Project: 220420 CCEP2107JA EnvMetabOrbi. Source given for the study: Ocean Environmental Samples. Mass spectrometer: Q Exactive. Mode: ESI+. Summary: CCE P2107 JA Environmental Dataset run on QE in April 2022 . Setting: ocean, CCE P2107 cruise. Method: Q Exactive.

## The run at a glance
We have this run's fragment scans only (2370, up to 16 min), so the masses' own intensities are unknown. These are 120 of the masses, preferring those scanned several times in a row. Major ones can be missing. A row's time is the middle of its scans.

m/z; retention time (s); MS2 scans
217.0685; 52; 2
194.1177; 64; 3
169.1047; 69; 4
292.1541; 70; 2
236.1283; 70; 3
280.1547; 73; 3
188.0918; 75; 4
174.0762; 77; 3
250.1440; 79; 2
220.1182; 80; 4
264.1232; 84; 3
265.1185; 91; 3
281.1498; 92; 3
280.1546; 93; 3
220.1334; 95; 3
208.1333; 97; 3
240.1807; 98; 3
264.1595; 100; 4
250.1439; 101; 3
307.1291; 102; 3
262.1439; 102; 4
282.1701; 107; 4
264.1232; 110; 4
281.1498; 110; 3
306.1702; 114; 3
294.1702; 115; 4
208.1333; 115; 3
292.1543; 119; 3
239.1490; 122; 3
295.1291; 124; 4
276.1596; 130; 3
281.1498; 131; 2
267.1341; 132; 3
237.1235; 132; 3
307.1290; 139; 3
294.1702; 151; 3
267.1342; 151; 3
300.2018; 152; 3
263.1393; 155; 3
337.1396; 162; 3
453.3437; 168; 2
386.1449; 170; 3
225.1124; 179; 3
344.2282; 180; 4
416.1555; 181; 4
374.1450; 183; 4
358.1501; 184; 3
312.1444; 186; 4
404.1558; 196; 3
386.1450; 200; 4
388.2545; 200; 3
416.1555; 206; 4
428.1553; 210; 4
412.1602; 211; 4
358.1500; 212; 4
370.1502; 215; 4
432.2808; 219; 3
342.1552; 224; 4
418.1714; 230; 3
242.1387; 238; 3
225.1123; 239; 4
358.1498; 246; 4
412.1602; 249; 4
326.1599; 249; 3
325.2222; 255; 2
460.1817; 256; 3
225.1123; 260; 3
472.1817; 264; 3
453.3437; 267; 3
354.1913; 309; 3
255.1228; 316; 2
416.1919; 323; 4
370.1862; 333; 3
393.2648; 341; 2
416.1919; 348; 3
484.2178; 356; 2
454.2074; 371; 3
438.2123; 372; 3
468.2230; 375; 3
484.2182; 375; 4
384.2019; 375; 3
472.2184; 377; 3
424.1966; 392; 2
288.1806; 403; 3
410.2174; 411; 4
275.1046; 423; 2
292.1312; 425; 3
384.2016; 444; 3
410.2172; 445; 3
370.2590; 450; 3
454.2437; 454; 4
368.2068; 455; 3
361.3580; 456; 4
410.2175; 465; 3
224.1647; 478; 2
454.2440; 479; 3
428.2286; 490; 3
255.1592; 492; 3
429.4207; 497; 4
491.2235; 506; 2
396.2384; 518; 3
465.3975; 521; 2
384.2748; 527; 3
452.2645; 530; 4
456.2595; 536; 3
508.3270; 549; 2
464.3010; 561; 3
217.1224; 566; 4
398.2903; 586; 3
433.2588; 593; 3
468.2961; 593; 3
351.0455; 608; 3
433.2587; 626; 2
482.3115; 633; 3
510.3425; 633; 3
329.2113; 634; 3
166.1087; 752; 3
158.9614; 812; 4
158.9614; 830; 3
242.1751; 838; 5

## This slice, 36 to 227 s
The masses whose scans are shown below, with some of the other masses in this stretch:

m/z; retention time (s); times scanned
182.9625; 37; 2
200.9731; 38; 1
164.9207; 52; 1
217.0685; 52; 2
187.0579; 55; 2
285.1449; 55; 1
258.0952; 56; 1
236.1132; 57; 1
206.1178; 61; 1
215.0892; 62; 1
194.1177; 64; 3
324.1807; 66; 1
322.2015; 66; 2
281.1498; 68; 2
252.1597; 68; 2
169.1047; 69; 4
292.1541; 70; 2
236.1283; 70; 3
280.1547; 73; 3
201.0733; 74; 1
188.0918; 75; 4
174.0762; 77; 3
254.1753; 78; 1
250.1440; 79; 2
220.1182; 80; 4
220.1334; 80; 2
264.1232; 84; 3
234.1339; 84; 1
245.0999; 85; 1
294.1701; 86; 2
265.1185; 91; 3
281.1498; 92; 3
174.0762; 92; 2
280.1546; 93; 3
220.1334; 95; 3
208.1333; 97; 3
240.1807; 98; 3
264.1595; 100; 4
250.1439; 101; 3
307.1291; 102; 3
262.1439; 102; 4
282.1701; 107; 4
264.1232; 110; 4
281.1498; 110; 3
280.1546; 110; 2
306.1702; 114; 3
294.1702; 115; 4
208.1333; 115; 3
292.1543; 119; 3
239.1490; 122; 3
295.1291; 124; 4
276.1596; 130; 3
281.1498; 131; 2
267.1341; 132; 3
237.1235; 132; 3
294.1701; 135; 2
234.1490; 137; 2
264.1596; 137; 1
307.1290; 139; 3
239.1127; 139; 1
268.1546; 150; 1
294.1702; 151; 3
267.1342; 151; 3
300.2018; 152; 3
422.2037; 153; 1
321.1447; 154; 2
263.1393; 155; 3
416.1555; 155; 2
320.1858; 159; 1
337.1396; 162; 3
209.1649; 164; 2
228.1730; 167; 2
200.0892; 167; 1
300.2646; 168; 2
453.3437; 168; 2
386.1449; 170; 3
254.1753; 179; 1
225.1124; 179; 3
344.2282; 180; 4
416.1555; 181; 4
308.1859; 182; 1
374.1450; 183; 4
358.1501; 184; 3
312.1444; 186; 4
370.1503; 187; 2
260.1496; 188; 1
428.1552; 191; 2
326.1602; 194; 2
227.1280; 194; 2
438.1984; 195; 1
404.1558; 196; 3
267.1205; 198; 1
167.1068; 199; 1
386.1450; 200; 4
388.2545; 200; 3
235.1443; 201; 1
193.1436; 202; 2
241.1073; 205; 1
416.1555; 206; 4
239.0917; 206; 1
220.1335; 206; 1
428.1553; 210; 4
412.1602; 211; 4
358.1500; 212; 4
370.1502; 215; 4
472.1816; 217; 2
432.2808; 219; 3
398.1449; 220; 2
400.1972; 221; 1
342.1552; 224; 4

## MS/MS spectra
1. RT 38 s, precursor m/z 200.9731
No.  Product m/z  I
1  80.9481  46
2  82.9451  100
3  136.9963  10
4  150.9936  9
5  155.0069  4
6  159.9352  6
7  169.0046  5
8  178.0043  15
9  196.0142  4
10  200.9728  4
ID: Reads as inorganic or metal-containing ion.

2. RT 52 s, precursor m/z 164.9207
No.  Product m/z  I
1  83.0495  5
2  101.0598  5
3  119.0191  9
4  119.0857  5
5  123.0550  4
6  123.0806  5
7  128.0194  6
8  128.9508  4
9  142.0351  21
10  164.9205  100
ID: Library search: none. No formula scored well.

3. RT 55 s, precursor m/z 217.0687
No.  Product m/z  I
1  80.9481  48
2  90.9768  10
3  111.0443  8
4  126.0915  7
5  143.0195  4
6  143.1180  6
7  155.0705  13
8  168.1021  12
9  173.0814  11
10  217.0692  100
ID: Best ion formula, uncertain: C7H14NaO6+. A better scan would help confirm this.

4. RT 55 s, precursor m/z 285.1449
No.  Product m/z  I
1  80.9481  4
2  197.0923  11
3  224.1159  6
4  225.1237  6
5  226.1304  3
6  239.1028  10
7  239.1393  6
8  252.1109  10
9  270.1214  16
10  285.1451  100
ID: Likely Palythene, CC=CNC1=C(OC)C(=NCC(=O)O)CC(O)(CO)C1 (C13H20N2O5, [M+H]+). Likely class: Carboxylic acids and derivatives.
Structure candidates for C13H20N2O5 [M+H]+, most likely first: Palythene, CC=CNC1=C(OC)C(=NCC(=O)O)CC(O)(CO)C1: 76% | not listed: 24%
Peak formulas, by exact mass: 197.0923 = C9H13N2O3+ loss of C4H8O2 | 224.1159 = C11H16N2O3+• | 225.1237 = C11H17N2O3+ from *N=C1CC(O)(CO)CC(NC=CC)=C1OC | 226.1304 = C11H18N2O3+• | 239.1028 = C11H15N2O4+ loss of C2H6O | 239.1393 = C12H19N2O3+ loss of CH2O2 | 252.1109 = C12H16N2O4+• | 270.1214 = C12H18N2O5+• | 285.1451 = precursor

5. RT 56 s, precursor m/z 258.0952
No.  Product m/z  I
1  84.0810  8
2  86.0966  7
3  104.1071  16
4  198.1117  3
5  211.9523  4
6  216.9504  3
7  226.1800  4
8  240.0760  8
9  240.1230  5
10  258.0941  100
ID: Likely Methyl 2-acetamido-2-deoxy-glucopyranoside, COC1OC(CO)C(O)C(O)C1NC(C)=O or a close isomer (C9H17NO6, [M+Na]+). Another ion of the same compound would help confirm this.
Peak formulas, by exact mass: 84.0810 = C5H10N+ loss of C4H7NaO6 | 86.0966 = C5H12N+ loss of C4H5NaO6 | 104.1071 = C5H14NO+ loss of C4H3NaO5 | 258.0941 = precursor

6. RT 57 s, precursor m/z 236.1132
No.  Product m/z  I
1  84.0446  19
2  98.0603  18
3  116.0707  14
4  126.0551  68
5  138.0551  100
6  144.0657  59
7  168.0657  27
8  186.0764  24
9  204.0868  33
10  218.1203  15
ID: Elutes with scan 5, and together they fit one molecule, C9H17NO6, as [M+Na]+ there and [M+H]+ here. Likely Methyl 2-acetamido-2-deoxy-glucopyranoside, COC1OC(CO)C(O)C(O)C1NC(C)=O or a close isomer (C9H17NO6, [M+H]+).
Peak formulas, by exact mass: 84.0446 = C4H6NO+ loss of C5H12O5 | 98.0603 = C5H8NO+ loss of C4H10O5 | 116.0707 = C5H10NO2+ loss of C4H8O4 | 126.0551 = C6H8NO2+ | 138.0551 = C7H8NO2+ | 144.0657 = C6H10NO3+ loss of C3H8O3 | 168.0657 = C8H10NO3+ | 186.0764 = C8H12NO4+ | 204.0868 = C8H14NO5+ loss of CH4O

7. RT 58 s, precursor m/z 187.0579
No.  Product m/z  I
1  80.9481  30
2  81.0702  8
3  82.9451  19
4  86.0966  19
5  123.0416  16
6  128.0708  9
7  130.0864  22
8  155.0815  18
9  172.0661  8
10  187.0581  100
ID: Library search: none. No formula scored well. Mass differences fit CH2O2 + H2O to 123.0416.

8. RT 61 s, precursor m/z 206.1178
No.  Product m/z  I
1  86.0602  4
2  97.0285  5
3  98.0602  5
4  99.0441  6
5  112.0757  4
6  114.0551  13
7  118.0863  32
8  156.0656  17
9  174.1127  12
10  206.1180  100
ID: Best ion formula, uncertain: C12H16NO2+.
Peak formulas, by exact mass: 86.0602 = C4H8NO+ loss of C8H8O | 97.0285 = C5H5O2+ loss of C7H11N | 98.0602 = C5H8NO+ loss of C7H8O | 99.0441 = C5H7O2+ loss of C7H9N | 112.0757 = C6H10NO+ loss of C6H6O | 114.0551 = C5H8NO2+ loss of C7H8 | 118.0863 = C5H12NO2+ loss of C7H4 | 206.1180 = precursor

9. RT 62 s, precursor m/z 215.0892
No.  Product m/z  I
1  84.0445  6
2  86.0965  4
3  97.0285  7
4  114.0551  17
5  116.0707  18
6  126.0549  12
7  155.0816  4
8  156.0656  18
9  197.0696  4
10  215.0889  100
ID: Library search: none. No formula scored well. Small ions: 156.0656 C7H10NO3+, 155.0816 C7H11N2O2+, 84.0445 C4H6NO+. Possible markers: 84.0445 (glutamate or glutamine fragment).

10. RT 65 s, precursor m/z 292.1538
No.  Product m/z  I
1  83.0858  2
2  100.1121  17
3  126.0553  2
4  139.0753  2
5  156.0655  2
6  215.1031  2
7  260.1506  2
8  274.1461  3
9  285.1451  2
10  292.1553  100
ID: Best ion formula, uncertain: C16H22NO4+. A better scan would help confirm this.
Peak formulas, by exact mass: 83.0858 = C6H11+ | 100.1121 = C6H14N+ loss of C10H8O4 | 126.0553 = C6H8NO2+ loss of C10H14O2 | 139.0753 = C8H11O2+ loss of C8H11NO2 | 156.0655 = C7H10NO3+ loss of C9H12O | 292.1553 = precursor

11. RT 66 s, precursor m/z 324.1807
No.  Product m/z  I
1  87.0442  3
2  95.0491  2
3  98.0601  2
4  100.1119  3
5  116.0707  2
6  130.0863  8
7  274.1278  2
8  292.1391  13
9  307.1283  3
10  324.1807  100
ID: Best ion formula, uncertain: C17H26NO5+. Another ion of the same compound would help confirm this.
Peak formulas, by exact mass: 87.0442 = C4H7O2+ | 95.0491 = C6H7O+ | 98.0601 = C5H8NO+ | 100.1119 = C6H14N+ | 116.0707 = C5H10NO2+ | 130.0863 = C6H12NO2+ loss of C11H14O3 | 324.1807 = precursor

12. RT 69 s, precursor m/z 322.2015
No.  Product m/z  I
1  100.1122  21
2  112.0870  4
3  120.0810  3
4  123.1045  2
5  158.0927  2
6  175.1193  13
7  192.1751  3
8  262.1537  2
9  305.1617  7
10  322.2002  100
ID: Best ion formula, uncertain: C18H28NO4+. A better scan would help confirm this.
Peak formulas, by exact mass: 100.1122 = C6H14N+ | 120.0810 = C8H10N+ | 192.1751 = C13H22N+ loss of C5H6O4 | 322.2002 = precursor

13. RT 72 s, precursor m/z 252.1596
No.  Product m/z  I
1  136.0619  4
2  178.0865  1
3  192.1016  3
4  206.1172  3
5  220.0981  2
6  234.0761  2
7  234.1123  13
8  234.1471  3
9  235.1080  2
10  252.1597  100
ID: Best ion formula, uncertain: C14H22NO3+. A better scan would help confirm this.

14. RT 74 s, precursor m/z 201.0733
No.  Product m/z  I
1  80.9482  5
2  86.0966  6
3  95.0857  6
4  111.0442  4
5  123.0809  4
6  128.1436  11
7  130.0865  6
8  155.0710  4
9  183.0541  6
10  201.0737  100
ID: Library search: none. No formula scored well.

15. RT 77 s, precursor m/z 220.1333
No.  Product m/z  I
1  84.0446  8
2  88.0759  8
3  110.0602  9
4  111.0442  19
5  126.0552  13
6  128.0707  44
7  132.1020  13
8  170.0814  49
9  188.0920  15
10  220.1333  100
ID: Ion C13H18NO2+, likely [M+H]+ of C13H17NO2; structure open.
Peak formulas, by exact mass: 84.0446 = C4H6NO+ loss of C9H12O | 88.0759 = C4H10NO+ loss of C9H8O | 110.0602 = C6H8NO+ loss of C7H10O | 111.0442 = C6H7O2+ loss of C7H11N | 126.0552 = C6H8NO2+ loss of C7H10 | 128.0707 = C6H10NO2+ loss of C7H8 | 132.1020 = C6H14NO2+ loss of C7H4 | 220.1333 = precursor

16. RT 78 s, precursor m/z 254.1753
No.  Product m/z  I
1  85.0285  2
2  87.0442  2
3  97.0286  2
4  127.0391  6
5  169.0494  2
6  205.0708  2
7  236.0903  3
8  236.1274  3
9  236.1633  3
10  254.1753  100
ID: Best ion formula, uncertain: C14H24NO3+. A better scan would help confirm this.

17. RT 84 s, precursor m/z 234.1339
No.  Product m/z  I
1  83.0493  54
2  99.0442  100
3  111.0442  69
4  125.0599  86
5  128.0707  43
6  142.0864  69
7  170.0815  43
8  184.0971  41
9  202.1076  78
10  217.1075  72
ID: Tentatively N-(4-hydroxy-2,5-dimethoxy-6-methyloxan-3-yl)acetamide, COC1OC(C)C(OC)C(O)C1NC(C)=O or a related isomer (C10H19NO5, [M+H]+).
Peak formulas, by exact mass: 83.0493 = C5H7O+ loss of C5H13NO4 | 99.0442 = C5H7O2+ loss of C5H13NO3 | 111.0442 = C6H7O2+ | 125.0599 = C7H9O2+ | 128.0707 = C6H10NO2+ loss of C4H10O3 | 142.0864 = C7H12NO2+ loss of C3H8O3 | 170.0815 = C8H12NO3+ | 184.0971 = C9H14NO3+ | 202.1076 = C9H16NO4+ loss of CH4O | 217.1075 = C10H17O5+ loss of NH3

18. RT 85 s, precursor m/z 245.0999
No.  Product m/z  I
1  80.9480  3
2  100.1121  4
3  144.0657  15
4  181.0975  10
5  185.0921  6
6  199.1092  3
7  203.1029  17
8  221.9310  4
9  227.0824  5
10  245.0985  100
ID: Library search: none. No formula scored well.

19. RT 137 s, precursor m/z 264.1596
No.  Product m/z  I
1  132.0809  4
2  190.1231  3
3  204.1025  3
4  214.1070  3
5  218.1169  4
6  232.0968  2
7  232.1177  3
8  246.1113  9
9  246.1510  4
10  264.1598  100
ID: Ion formula C15H22NO3+; adduct and structure open.
Peak formulas, by exact mass: 132.0809 = C9H10N+ loss of C6H12O3 | 190.1231 = C12H16NO+ loss of C3H6O2 | 204.1025 = C12H14NO2+ loss of C3H8O | 218.1169 = C13H16NO2+ loss of C2H6O | 264.1598 = precursor

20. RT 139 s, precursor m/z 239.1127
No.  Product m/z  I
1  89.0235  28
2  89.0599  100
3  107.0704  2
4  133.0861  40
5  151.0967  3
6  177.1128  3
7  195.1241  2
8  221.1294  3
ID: Tentatively O=C(O)OCCOCCOCCOCCO (C9H18O7, [M+H]+).
Structure candidates for C9H18O7 [M+H]+, most likely first: O=C(O)OCCOCCOCCOCCO: 55% | not listed: 45%
Peak formulas, by exact mass: 89.0235 = C3H5O3+ loss of C6H14O4 | 89.0599 = C4H9O2+ loss of C5H10O5 | 133.0861 = C6H13O3+ loss of C3H6O4

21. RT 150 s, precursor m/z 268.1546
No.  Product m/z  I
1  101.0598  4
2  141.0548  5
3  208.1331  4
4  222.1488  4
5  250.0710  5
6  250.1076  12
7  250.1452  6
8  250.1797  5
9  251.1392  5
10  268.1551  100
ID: Ion formula C14H22NO4+; adduct and structure open.
Peak formulas, by exact mass: 101.0598 = C5H9O2+ loss of C9H13NO2 | 141.0548 = C7H9O3+ loss of C7H13NO | 208.1331 = C12H18NO2+ loss of C2H4O2 | 222.1488 = C13H20NO2+ loss of CH2O2 | 268.1551 = precursor

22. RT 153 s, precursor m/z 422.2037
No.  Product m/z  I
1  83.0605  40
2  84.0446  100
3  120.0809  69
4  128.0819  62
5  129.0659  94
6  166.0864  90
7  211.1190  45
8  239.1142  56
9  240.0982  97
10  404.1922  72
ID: Likely Gln-Gln-Phe, NC(=O)CCC(N)C(=O)NC(CCC(N)=O)C(=O)NC(Cc1ccccc1)C(=O)O or a close isomer (C19H27N5O6, [M+H]+).
Peak formulas, by exact mass: 83.0605 = C4H7N2+ | 84.0446 = C4H6NO+ | 120.0809 = C8H10N+ | 128.0819 = C5H10N3O+ | 129.0659 = C5H9N2O2+ | 166.0864 = C9H12NO2+ | 211.1190 = C9H15N4O2+ | 239.1142 = C10H15N4O3+ loss of C9H13NO3 | 240.0982 = C10H14N3O4+ loss of C9H14N2O2 | 404.1922 = C19H26N5O5+ loss of H2O

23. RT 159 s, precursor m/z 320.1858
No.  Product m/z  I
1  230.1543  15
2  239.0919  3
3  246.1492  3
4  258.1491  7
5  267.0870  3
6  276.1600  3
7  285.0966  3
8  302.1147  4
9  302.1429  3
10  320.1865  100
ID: Best ion formula, uncertain: C18H26NO4+.
Peak formulas, by exact mass: 230.1543 = C15H20NO+ loss of C3H6O3 | 246.1492 = C15H20NO2+ loss of C3H6O2 | 258.1491 = C16H20NO2+ loss of C2H6O2 | 276.1600 = C16H22NO3+ loss of C2H4O | 320.1865 = precursor

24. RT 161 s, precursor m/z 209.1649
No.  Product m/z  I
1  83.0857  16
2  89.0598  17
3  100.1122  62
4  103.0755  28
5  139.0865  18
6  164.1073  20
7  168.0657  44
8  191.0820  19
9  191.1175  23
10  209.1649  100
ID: Ion formula C12H21N2O+; adduct and structure open.

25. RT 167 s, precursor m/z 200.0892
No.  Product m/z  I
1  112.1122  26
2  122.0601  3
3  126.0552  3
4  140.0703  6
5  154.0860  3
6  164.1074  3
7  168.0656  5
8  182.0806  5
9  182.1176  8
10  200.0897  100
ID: Ion C7H15NNaO4+, likely [M+Na]+ of C7H15NO4; structure open. Another ion of the same compound would help confirm this.
Peak formulas, by exact mass: 122.0601 = C7H8NO+ | 126.0552 = C6H8NO2+ | 140.0703 = C7H10NO2+ | 200.0897 = precursor

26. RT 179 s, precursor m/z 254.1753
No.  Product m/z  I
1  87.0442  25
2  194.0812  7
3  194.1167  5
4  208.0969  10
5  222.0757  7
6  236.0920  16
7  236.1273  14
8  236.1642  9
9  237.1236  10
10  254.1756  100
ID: Ion formula C14H24NO3+; adduct and structure open.

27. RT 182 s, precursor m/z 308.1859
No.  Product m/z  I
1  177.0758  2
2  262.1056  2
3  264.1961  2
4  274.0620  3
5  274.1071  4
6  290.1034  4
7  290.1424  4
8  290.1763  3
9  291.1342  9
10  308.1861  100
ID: Best ion formula, uncertain: C17H26NO4+. This spectrum alone may not be enough to confirm it.

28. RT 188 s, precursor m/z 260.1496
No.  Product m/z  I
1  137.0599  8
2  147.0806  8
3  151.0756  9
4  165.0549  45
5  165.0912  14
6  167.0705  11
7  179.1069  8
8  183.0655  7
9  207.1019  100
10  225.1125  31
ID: Ion C12H22NO5+, likely [M+NH4]+ of C12H18O5; structure open. A better scan would help confirm this.
Peak formulas, by exact mass: 137.0599 = C8H9O2+ | 147.0806 = C10H11O+ | 151.0756 = C9H11O2+ | 165.0549 = C9H9O3+ | 165.0912 = C10H13O2+ | 167.0705 = C9H11O3+ | 179.1069 = C11H15O2+ | 183.0655 = C9H11O4+ | 207.1019 = C12H15O3+ loss of 2 H2O + NH3 | 225.1125 = C12H17O4+ loss of H2O + NH3

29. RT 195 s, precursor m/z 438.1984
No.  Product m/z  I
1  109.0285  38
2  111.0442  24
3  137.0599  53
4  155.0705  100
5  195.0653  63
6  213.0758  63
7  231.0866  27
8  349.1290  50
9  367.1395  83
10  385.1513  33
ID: Best ion formula, uncertain: C18H32NO11+.
Peak formulas, by exact mass: 109.0285 = C6H5O2+ | 111.0442 = C6H7O2+ | 137.0599 = C8H9O2+ | 155.0705 = C8H11O3+ | 195.0653 = C10H11O4+ | 213.0758 = C10H13O5+ | 231.0866 = C10H15O6+ | 349.1290 = C18H21O7+ | 367.1395 = C18H23O8+

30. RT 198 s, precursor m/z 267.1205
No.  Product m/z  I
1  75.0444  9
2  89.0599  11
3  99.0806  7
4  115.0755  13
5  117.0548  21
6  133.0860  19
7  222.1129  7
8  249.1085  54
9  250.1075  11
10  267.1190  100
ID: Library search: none. No formula scored well. Small ions: 133.0860 C6H13O3+, 117.0548 C5H9O3+, 115.0755 C6H11O2+, 99.0806 C6H11O+, 89.0599 C4H9O2+, 75.0444 C3H7O2+. Possible markers: 133.0860 (polyethylene glycol unit), 89.0599 (polyethylene glycol unit).

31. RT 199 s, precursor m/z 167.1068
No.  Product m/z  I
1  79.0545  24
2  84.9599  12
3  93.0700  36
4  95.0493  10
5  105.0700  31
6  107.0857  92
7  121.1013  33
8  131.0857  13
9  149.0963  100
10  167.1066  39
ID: Ion formula C10H15O2+; adduct and structure open.
Peak formulas, by exact mass: 79.0545 = C6H7+ loss of C4H8O2 | 93.0700 = C7H9+ loss of C3H6O2 | 95.0493 = C6H7O+ loss of C4H8O | 105.0700 = C8H9+ loss of C2H6O2 | 107.0857 = C8H11+ loss of C2H4O2 | 121.1013 = C9H13+ loss of CH2O2 | 131.0857 = C10H11+ loss of 2 H2O | 149.0963 = C10H13O+ loss of H2O | 167.1066 = precursor

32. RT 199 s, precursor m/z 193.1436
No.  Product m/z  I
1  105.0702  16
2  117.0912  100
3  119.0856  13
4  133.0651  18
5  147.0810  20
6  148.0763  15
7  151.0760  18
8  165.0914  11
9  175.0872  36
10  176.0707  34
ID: Ion C9H21O4+, likely [M+H]+ of C9H20O4; structure open.

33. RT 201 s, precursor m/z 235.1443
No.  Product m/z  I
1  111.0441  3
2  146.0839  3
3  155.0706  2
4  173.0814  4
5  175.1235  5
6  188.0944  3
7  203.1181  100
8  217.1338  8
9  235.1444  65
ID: Ion C13H19N2O2+, likely [M+H]+ of C13H18N2O2; structure open.
Peak formulas, by exact mass: 175.1235 = C11H15N2+ loss of C2H4O2 | 203.1181 = C12H15N2O+ loss of CH4O | 217.1338 = C13H17N2O+ loss of H2O | 235.1444 = precursor

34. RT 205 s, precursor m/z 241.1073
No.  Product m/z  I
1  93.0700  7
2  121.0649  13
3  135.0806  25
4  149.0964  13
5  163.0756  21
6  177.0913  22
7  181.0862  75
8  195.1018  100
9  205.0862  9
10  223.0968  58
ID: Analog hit: 7,8-dihydroxy-3,5,7-trimethyl-8,8a-dihydro-1H-isochromen-6(7H)-one | CC1=CC2=C(C)C(=O)C(C)(O)C(O)C2CO1 | [M+H]+ | delta +15.9949 | +O. So [M+H]+ of C12H16O5. Treat the relationship as a lead only.
Peak formulas, by exact mass: 93.0700 = C7H9+ loss of C5H8O5 | 121.0649 = C8H9O+ loss of C4H8O4 | 135.0806 = C9H11O+ loss of C3H6O4 | 149.0964 = C10H13O+ loss of C2H4O4 | 163.0756 = C10H11O2+ loss of C2H6O3 | 177.0913 = C11H13O2+ loss of CH2O2 + H2O | 181.0862 = C10H13O3+ loss of C2H4O2 | 195.1018 = C11H15O3+ loss of CH2O2 | 205.0862 = C12H13O3+ loss of 2 H2O | 223.0968 = C12H15O4+ loss of H2O

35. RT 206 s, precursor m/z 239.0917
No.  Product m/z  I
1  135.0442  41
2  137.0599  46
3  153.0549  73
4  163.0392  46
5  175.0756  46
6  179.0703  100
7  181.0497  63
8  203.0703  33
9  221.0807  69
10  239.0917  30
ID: Ion formula C12H15O5+; adduct and structure open.
Peak formulas, by exact mass: 135.0442 = C8H7O2+ loss of C4H8O3 | 137.0599 = C8H9O2+ loss of C4H6O3 | 153.0549 = C8H9O3+ loss of C4H6O2 | 163.0392 = C9H7O3+ loss of C3H8O2 | 175.0756 = C11H11O2+ loss of CH2O2 + H2O | 179.0703 = C10H11O3+ loss of C2H4O2 | 181.0497 = C9H9O4+ loss of C3H6O | 203.0703 = C12H11O3+ loss of 2 H2O | 221.0807 = C12H13O4+ loss of H2O | 239.0917 = precursor

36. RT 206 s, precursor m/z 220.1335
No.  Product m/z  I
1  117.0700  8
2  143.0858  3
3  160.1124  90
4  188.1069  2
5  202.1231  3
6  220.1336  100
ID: Ion formula C13H18NO2+; adduct and structure open.
Structure candidates for C13H17NO2 [M+H]+, most likely first: methyl (2S,5R)-5-benzylpyrrolidine-2-carboxylate, COC(=O)C1CCC(Cc2ccccc2)N1: 30% | methyl 6-phenylpiperidine-2-carboxylate, COC(=O)C1CCCC(c2ccccc2)N1: 3% | not listed: 67%
Peak formulas, by exact mass: 117.0700 = C9H9+ loss of C4H9NO2 | 160.1124 = C11H14N+ loss of C2H4O2 | 220.1336 = precursor

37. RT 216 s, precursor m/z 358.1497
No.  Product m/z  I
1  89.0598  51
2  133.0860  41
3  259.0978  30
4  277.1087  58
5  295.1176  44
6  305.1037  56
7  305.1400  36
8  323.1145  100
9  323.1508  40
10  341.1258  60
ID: Ion formula C16H24NO8+; adduct and structure open. A better scan would help confirm this.

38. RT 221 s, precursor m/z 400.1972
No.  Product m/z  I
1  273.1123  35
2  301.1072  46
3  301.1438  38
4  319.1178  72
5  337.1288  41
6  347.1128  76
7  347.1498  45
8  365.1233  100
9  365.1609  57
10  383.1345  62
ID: Ion C19H30NO8+, likely [M+NH4]+ of C19H26O8; structure open.
Peak formulas, by exact mass: 273.1123 = C16H17O4+ | 301.1072 = C17H17O5+ | 301.1438 = C18H21O4+ | 319.1178 = C17H19O6+ | 337.1288 = C17H21O7+ | 347.1498 = C19H23O6+ loss of 2 H2O + NH3

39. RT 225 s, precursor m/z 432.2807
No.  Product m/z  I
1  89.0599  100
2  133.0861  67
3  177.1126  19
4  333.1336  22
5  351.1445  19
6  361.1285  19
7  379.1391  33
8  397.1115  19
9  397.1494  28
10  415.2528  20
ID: Likely Nonaethylene glycol, OCCOCCOCCOCCOCCOCCOCCOCCOCCO or a close isomer (C18H38O10, [M+NH4]+). Much of the strong signal is not assigned to this ion.

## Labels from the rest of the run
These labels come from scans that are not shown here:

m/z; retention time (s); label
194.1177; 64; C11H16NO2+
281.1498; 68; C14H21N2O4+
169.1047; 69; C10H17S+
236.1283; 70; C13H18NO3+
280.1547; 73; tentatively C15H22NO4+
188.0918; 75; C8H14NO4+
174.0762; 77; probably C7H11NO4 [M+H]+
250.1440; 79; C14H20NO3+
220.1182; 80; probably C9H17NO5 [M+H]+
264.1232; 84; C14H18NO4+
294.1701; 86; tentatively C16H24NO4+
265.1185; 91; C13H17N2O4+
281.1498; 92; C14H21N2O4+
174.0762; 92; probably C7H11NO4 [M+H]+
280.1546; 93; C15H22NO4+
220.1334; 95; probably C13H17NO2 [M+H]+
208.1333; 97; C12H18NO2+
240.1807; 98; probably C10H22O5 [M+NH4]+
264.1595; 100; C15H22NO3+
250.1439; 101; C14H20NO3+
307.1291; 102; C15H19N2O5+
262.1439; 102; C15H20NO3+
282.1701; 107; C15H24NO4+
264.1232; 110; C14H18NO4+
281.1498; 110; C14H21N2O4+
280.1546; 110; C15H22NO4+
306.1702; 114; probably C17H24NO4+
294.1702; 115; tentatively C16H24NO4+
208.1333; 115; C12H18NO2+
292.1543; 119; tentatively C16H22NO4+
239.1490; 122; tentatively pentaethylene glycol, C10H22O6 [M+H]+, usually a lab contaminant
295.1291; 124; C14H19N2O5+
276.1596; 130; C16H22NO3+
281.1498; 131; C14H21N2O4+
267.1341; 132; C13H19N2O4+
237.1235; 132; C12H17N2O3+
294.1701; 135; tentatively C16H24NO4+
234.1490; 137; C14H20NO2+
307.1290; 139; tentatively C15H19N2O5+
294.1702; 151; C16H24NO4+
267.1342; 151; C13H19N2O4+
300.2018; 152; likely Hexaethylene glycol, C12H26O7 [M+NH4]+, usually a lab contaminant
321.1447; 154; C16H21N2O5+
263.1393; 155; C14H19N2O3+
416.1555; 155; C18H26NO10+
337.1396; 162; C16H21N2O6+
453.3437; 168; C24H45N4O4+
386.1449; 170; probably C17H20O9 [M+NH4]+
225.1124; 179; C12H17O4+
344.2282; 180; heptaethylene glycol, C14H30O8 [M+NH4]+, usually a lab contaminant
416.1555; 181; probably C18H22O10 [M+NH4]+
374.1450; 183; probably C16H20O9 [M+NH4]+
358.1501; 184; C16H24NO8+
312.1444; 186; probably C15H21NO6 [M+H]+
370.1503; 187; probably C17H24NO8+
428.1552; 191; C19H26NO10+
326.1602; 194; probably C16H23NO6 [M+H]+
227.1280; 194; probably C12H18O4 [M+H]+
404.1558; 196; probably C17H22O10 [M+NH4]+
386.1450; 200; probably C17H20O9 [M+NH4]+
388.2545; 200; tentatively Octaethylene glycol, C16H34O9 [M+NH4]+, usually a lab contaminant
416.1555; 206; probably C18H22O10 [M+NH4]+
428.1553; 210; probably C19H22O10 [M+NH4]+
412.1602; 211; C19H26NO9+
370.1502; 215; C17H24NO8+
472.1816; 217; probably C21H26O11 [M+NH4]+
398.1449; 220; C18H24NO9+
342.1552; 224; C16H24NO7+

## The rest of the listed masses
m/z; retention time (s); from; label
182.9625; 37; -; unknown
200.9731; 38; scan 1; probably an inorganic or metal-containing ion
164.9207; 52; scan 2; unknown
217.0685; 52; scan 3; tentatively C7H14NaO6+
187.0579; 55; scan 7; unknown
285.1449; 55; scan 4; likely Palythene, C13H20N2O5 [M+H]+
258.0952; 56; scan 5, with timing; probably [M+Na]+ of the molecule that gives 236.1132 (likely Methyl 2-acetamido-2-deoxy-glucopyranoside or an isomer)
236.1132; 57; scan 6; likely Methyl 2-acetamido-2-deoxy-glucopyranoside or an isomer, C9H17NO6 [M+H]+
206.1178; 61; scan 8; tentatively C12H16NO2+
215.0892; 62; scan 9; unknown
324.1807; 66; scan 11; tentatively C17H26NO5+
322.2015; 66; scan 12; tentatively C18H28NO4+
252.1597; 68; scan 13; tentatively C14H22NO3+
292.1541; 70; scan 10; tentatively C16H22NO4+
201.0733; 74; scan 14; unknown
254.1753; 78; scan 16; tentatively C14H24NO3+
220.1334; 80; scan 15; probably C13H17NO2 [M+H]+
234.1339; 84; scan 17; tentatively N-(4-hydroxy-2,5-dimethoxy-6-methyloxan-3-yl)acetamide or an isomer, C10H19NO5 [M+H]+
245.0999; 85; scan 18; unknown
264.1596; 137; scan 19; C15H22NO3+
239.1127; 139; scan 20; tentatively O=C(O)OCCOCCOCCOCCO, C9H18O7 [M+H]+, usually a lab contaminant
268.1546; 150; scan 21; C14H22NO4+
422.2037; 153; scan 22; likely Gln-Gln-Phe or an isomer, C19H27N5O6 [M+H]+
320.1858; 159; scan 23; tentatively C18H26NO4+
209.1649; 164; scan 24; probably C12H21N2O+
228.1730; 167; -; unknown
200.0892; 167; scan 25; probably C7H15NO4 [M+Na]+
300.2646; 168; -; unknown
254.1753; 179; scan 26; probably C14H24NO3+
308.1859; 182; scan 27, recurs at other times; tentatively C17H26NO4+ (perhaps background, or a peak's tail)
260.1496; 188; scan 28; probably C12H18O5 [M+NH4]+
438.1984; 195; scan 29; tentatively C18H32NO11+
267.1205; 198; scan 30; unknown
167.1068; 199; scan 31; C10H15O2+
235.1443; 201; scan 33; probably C13H18N2O2 [M+H]+
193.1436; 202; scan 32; probably C9H20O4 [M+H]+
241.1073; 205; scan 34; probably C12H16O5 [M+H]+
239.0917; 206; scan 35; C12H15O5+
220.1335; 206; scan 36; C13H18NO2+
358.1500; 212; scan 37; probably C16H24NO8+
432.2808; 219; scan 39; likely Nonaethylene glycol or an isomer, C18H38O10 [M+NH4]+ (the spectrum may be mixed), usually a lab contaminant
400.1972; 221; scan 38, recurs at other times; probably C19H26O8 [M+NH4]+ (perhaps background, or a peak's tail)

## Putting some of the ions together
- At 57 s, 2 masses probably come from one molecule, likely Methyl 2-acetamido-2-deoxy-glucopyranoside or an isomer (C9H17NO6): 236.1132 [M+H]+ and 258.0952 [M+Na]+.